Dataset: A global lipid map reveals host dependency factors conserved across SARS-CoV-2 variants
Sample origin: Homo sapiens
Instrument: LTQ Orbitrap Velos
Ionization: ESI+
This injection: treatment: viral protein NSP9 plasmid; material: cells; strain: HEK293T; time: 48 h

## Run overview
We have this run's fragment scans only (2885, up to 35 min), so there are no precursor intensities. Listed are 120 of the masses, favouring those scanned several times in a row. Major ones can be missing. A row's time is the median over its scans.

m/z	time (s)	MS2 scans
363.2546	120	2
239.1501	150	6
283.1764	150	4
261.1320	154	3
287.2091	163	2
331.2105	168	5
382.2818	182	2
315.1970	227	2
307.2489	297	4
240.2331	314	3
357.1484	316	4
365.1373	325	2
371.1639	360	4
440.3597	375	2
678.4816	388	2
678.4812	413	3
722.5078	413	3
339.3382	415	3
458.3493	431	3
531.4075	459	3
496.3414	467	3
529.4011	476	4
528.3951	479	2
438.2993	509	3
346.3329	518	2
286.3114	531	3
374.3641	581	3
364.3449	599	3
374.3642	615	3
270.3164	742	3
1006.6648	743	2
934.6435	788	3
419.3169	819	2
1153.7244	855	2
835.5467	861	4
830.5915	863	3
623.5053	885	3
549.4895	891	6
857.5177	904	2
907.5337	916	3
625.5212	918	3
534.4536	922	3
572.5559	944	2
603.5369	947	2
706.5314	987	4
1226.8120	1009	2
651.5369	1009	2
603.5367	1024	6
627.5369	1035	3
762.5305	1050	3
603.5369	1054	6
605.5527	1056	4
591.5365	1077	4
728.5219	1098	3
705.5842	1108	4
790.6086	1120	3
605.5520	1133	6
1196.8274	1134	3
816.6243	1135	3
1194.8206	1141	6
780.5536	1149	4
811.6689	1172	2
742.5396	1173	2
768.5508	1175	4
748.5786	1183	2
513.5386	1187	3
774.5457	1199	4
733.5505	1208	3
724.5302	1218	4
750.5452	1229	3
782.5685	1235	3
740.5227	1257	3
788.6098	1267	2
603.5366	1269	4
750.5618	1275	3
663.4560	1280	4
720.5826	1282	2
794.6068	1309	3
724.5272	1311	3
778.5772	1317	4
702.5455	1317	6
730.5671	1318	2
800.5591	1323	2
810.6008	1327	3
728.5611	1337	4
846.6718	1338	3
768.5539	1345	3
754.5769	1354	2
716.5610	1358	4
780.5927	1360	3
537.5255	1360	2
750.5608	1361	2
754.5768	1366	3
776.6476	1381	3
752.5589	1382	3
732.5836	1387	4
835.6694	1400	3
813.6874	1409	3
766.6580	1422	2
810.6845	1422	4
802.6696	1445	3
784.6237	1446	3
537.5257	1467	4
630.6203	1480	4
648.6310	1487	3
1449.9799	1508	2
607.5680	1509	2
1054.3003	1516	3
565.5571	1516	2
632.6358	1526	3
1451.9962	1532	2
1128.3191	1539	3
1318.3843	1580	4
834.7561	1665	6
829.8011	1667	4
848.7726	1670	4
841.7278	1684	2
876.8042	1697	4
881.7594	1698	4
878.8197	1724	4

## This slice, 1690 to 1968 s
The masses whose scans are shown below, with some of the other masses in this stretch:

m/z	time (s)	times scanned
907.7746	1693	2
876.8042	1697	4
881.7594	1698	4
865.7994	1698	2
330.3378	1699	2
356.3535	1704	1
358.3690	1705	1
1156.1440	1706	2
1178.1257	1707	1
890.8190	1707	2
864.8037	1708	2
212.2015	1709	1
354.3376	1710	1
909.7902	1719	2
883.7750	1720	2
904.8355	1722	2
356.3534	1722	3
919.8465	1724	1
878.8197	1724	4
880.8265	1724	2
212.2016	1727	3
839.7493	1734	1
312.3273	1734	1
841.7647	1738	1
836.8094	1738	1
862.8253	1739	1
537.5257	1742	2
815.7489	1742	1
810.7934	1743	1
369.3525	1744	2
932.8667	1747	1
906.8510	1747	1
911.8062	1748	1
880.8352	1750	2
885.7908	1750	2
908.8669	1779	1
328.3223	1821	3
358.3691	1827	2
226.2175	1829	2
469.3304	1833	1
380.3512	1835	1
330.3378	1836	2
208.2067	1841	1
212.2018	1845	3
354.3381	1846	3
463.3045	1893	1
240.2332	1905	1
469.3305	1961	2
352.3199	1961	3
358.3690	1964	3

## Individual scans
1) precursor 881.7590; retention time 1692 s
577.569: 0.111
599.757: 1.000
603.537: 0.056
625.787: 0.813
Ion formula C55H102NaO6+; adduct and structure open. This scan alone may not settle the call. Much of the strong signal is not assigned to this ion.

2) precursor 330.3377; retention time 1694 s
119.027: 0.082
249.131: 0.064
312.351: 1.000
Ion formula probably C20H44NO2+. Much of the strong signal is not assigned to this ion.

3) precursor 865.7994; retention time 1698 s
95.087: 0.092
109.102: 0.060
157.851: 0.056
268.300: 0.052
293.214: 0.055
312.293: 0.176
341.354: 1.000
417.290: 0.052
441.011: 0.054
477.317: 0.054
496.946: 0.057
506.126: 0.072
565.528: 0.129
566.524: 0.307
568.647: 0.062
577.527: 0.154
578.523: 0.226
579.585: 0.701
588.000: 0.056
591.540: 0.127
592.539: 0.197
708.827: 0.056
Ion formula probably C53H105N2O6+. This scan alone may not settle the call. (p = 0.77).
Peak assignments: 95.087 = C7H11+ | 109.102 = C8H13+ | 268.300 = C18H38N+ | 341.354 = C21H45N2O+ | 579.585 = C37H75N2O2+

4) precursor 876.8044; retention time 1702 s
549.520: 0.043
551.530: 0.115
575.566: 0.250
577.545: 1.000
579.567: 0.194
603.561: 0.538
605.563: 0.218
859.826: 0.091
Ion formula probably C55H106NO6+. (p = 0.66).
Peak assignments: 603.561 = C39H73NO3+•

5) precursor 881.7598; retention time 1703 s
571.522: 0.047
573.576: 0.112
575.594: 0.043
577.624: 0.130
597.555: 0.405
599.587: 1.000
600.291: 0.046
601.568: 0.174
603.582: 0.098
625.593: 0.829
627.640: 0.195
Ion formula C55H102NaO6+; adduct and structure open. This scan alone may not settle the call.

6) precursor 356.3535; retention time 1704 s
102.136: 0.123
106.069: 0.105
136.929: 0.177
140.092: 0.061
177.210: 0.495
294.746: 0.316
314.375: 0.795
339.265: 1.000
Ion formula probably C22H46NO2+.

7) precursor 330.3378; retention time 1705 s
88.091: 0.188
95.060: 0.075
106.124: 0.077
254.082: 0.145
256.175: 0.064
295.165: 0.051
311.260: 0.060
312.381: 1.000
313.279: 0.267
Ion formula probably C20H44NO2+. Much of the strong signal is not assigned to this ion.

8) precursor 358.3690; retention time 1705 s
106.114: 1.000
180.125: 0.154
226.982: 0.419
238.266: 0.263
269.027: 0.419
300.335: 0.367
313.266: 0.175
Ion formula probably C22H48NO2+. Much of the strong signal is not assigned to this ion.

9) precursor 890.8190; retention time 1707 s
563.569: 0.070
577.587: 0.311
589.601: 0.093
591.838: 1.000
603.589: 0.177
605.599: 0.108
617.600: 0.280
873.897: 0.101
Ion formula probably C56H108NO6+. This scan alone may not settle the call. Much of the strong signal is not assigned to this ion.

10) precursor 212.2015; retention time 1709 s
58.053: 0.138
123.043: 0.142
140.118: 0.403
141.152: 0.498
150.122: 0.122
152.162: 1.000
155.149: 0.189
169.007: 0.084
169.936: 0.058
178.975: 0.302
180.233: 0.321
Ion formula C13H26NO+; adduct and structure open. This scan alone may not settle the call. Much of the strong signal is not assigned to this ion.

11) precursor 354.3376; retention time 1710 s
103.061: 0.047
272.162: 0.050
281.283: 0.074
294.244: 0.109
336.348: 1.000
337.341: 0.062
Ion formula probably C22H44NO2+. This scan alone may not settle the call. Much of the strong signal is not assigned to this ion.

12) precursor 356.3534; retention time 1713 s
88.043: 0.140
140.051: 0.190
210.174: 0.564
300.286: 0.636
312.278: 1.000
Ion formula probably C22H46NO2+.

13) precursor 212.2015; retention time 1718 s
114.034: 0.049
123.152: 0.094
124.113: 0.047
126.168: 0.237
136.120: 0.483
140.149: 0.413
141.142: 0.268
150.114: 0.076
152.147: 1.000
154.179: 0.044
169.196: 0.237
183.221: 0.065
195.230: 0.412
Ion formula probably C13H26NO+. This scan alone may not settle the call. Much of the strong signal is not assigned to this ion.

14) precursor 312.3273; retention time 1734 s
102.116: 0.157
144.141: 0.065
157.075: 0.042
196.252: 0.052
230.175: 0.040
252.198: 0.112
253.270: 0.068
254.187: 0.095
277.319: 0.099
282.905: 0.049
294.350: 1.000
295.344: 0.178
Ion formula probably C20H42NO+. This ion alone may not settle the call. Much of the strong signal is not assigned to this ion.

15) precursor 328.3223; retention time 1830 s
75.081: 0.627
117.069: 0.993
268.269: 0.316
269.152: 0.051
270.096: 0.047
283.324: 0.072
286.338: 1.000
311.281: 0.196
Ion formula probably C20H42NO2+.

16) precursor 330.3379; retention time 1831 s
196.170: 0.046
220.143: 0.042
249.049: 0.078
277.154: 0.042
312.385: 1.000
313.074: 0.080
Ion formula probably C20H44NO2+. Much of the strong signal is not assigned to this ion.

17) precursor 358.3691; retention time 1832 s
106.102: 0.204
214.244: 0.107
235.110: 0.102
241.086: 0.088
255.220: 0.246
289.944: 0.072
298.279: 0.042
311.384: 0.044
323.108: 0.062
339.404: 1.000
Ion formula probably C22H48NO2+.

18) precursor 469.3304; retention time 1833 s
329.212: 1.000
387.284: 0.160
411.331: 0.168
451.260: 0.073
Ion formula probably C28H46NaO4+. This scan alone may not settle the call. (p = 0.75).
Peak assignments: 329.212 = C21H29O3+

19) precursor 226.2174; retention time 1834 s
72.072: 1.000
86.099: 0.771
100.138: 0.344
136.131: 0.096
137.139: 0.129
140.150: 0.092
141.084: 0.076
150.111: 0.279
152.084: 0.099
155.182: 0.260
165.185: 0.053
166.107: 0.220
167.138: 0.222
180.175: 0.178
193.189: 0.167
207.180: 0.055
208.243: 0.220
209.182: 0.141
Ion formula probably C14H28NO+. This scan alone may not settle the call. Much of the strong signal is not assigned to this ion.

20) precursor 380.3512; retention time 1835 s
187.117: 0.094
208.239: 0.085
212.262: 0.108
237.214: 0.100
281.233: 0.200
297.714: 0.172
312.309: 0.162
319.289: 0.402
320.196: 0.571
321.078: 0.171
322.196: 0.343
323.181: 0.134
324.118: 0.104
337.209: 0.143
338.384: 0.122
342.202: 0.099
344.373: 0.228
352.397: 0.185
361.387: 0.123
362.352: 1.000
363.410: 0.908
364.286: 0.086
Ion formula probably C22H47NNaO2+. This ion alone may not settle the call. Much of the strong signal is not assigned to this ion.

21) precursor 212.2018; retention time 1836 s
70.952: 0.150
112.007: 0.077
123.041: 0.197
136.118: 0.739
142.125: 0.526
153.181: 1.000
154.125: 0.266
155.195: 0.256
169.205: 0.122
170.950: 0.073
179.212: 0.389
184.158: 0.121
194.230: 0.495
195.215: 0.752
Ion formula C13H26NO+; adduct and structure open. This scan alone may not settle the call. Much of the strong signal is not assigned to this ion.

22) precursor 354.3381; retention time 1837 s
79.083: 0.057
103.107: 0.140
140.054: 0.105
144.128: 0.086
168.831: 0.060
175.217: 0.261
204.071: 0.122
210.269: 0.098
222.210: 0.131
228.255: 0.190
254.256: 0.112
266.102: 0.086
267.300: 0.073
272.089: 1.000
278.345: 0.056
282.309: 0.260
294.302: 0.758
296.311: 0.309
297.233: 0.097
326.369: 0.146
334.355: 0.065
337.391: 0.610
Ion formula C22H44NO2+; adduct and structure open. This scan alone may not settle the call. Much of the strong signal is not assigned to this ion.

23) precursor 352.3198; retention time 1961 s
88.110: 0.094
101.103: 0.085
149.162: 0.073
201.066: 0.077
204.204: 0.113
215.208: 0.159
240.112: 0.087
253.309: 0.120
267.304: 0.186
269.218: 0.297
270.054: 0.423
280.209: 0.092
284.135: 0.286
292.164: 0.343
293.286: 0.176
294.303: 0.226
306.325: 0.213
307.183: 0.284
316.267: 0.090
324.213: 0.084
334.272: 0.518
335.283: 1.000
Ion formula probably C20H43NNaO2+. This ion alone may not settle the call. Much of the strong signal is not assigned to this ion.

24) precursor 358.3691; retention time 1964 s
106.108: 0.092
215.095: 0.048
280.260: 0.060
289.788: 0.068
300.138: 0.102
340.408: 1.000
Ion formula C22H48NO2+; adduct and structure open. This scan alone may not settle the call.

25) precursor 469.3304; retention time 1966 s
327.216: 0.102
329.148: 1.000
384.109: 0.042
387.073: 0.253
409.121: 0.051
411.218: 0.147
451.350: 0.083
Ion formula probably C28H46NaO4+. This scan alone may not settle the call. Much of the strong signal is not assigned to this ion.

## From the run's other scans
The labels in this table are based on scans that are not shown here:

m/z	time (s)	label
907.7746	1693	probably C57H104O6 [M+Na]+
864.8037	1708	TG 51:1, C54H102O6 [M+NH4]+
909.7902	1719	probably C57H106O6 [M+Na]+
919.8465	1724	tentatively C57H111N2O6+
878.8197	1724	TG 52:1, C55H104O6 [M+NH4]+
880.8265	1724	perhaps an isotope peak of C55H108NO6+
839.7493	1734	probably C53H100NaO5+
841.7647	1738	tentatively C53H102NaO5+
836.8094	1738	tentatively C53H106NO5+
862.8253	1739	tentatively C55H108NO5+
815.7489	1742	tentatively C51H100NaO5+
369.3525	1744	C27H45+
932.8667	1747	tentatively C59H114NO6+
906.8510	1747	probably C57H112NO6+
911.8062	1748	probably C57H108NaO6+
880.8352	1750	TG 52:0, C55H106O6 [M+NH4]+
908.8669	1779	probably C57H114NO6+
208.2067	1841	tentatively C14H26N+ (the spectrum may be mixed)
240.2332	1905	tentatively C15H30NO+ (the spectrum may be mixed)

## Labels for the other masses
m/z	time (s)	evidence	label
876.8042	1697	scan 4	tentatively C55H106NO6+
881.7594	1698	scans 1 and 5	probably C55H102NaO6+ (the spectrum may be mixed)
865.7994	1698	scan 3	tentatively C53H105N2O6+
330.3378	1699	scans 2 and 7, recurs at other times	tentatively C20H44NO2+ (the spectrum may be mixed) (perhaps background, or a peak's tail)
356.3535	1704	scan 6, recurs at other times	tentatively C22H46NO2+ (perhaps background, or a peak's tail)
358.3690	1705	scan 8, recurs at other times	tentatively C22H48NO2+ (the spectrum may be mixed) (perhaps background, or a peak's tail)
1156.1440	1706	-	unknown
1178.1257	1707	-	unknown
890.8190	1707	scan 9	tentatively C56H108NO6+ (the spectrum may be mixed)
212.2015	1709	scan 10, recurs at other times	probably C13H26NO+ (the spectrum may be mixed) (perhaps background, or a peak's tail)
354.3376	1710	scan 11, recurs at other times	tentatively C22H44NO2+ (the spectrum may be mixed) (perhaps background, or a peak's tail)
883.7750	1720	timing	probably [M+Na]+ of the molecule that gives 878.8197 (TG 52:1)
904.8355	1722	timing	probably [M+NH4]+ of the molecule that gives 909.7902 (C57H106O6)
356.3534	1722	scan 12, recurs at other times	tentatively C22H46NO2+ (perhaps background, or a peak's tail)
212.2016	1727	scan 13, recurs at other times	tentatively C13H26NO+ (the spectrum may be mixed) (perhaps background, or a peak's tail)
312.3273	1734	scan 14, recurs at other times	tentatively C20H42NO+ (the spectrum may be mixed) (perhaps background, or a peak's tail)
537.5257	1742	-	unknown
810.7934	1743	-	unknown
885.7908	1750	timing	probably [M+Na]+ of the molecule that gives 880.8352 (TG 52:0)
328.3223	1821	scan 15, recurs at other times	tentatively C20H42NO2+ (perhaps background, or a peak's tail)
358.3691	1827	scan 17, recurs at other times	tentatively C22H48NO2+ (perhaps background, or a peak's tail)
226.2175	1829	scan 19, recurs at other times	tentatively C14H28NO+ (the spectrum may be mixed) (perhaps background, or a peak's tail)
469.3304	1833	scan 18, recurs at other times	tentatively C28H46NaO4+ (perhaps background, or a peak's tail)
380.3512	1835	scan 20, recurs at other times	tentatively C22H47NNaO2+ (the spectrum may be mixed) (perhaps background, or a peak's tail)
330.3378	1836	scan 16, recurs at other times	tentatively C20H44NO2+ (the spectrum may be mixed) (perhaps background, or a peak's tail)
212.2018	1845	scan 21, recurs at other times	probably C13H26NO+ (the spectrum may be mixed) (perhaps background, or a peak's tail)
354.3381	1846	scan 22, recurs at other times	probably C22H44NO2+ (the spectrum may be mixed) (perhaps background, or a peak's tail)
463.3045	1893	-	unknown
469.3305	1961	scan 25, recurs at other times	tentatively C28H46NaO4+ (the spectrum may be mixed) (perhaps background, or a peak's tail)
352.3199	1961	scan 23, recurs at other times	tentatively C20H43NNaO2+ (the spectrum may be mixed) (perhaps background, or a peak's tail)
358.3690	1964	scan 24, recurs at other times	probably C22H48NO2+ (perhaps background, or a peak's tail)

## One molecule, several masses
- At 1719 s, 2 masses probably come from one molecule, C57H106O6: 909.7902 [M+Na]+ and 904.8355 [M+NH4]+.
- At 1724 s, 2 masses probably come from one molecule, TG 52:1 (C55H104O6): 878.8197 [M+NH4]+ and 883.7750 [M+Na]+.
- At 1750 s, 2 masses probably come from one molecule, TG 52:0 (C55H106O6): 880.8352 [M+NH4]+ and 885.7908 [M+Na]+.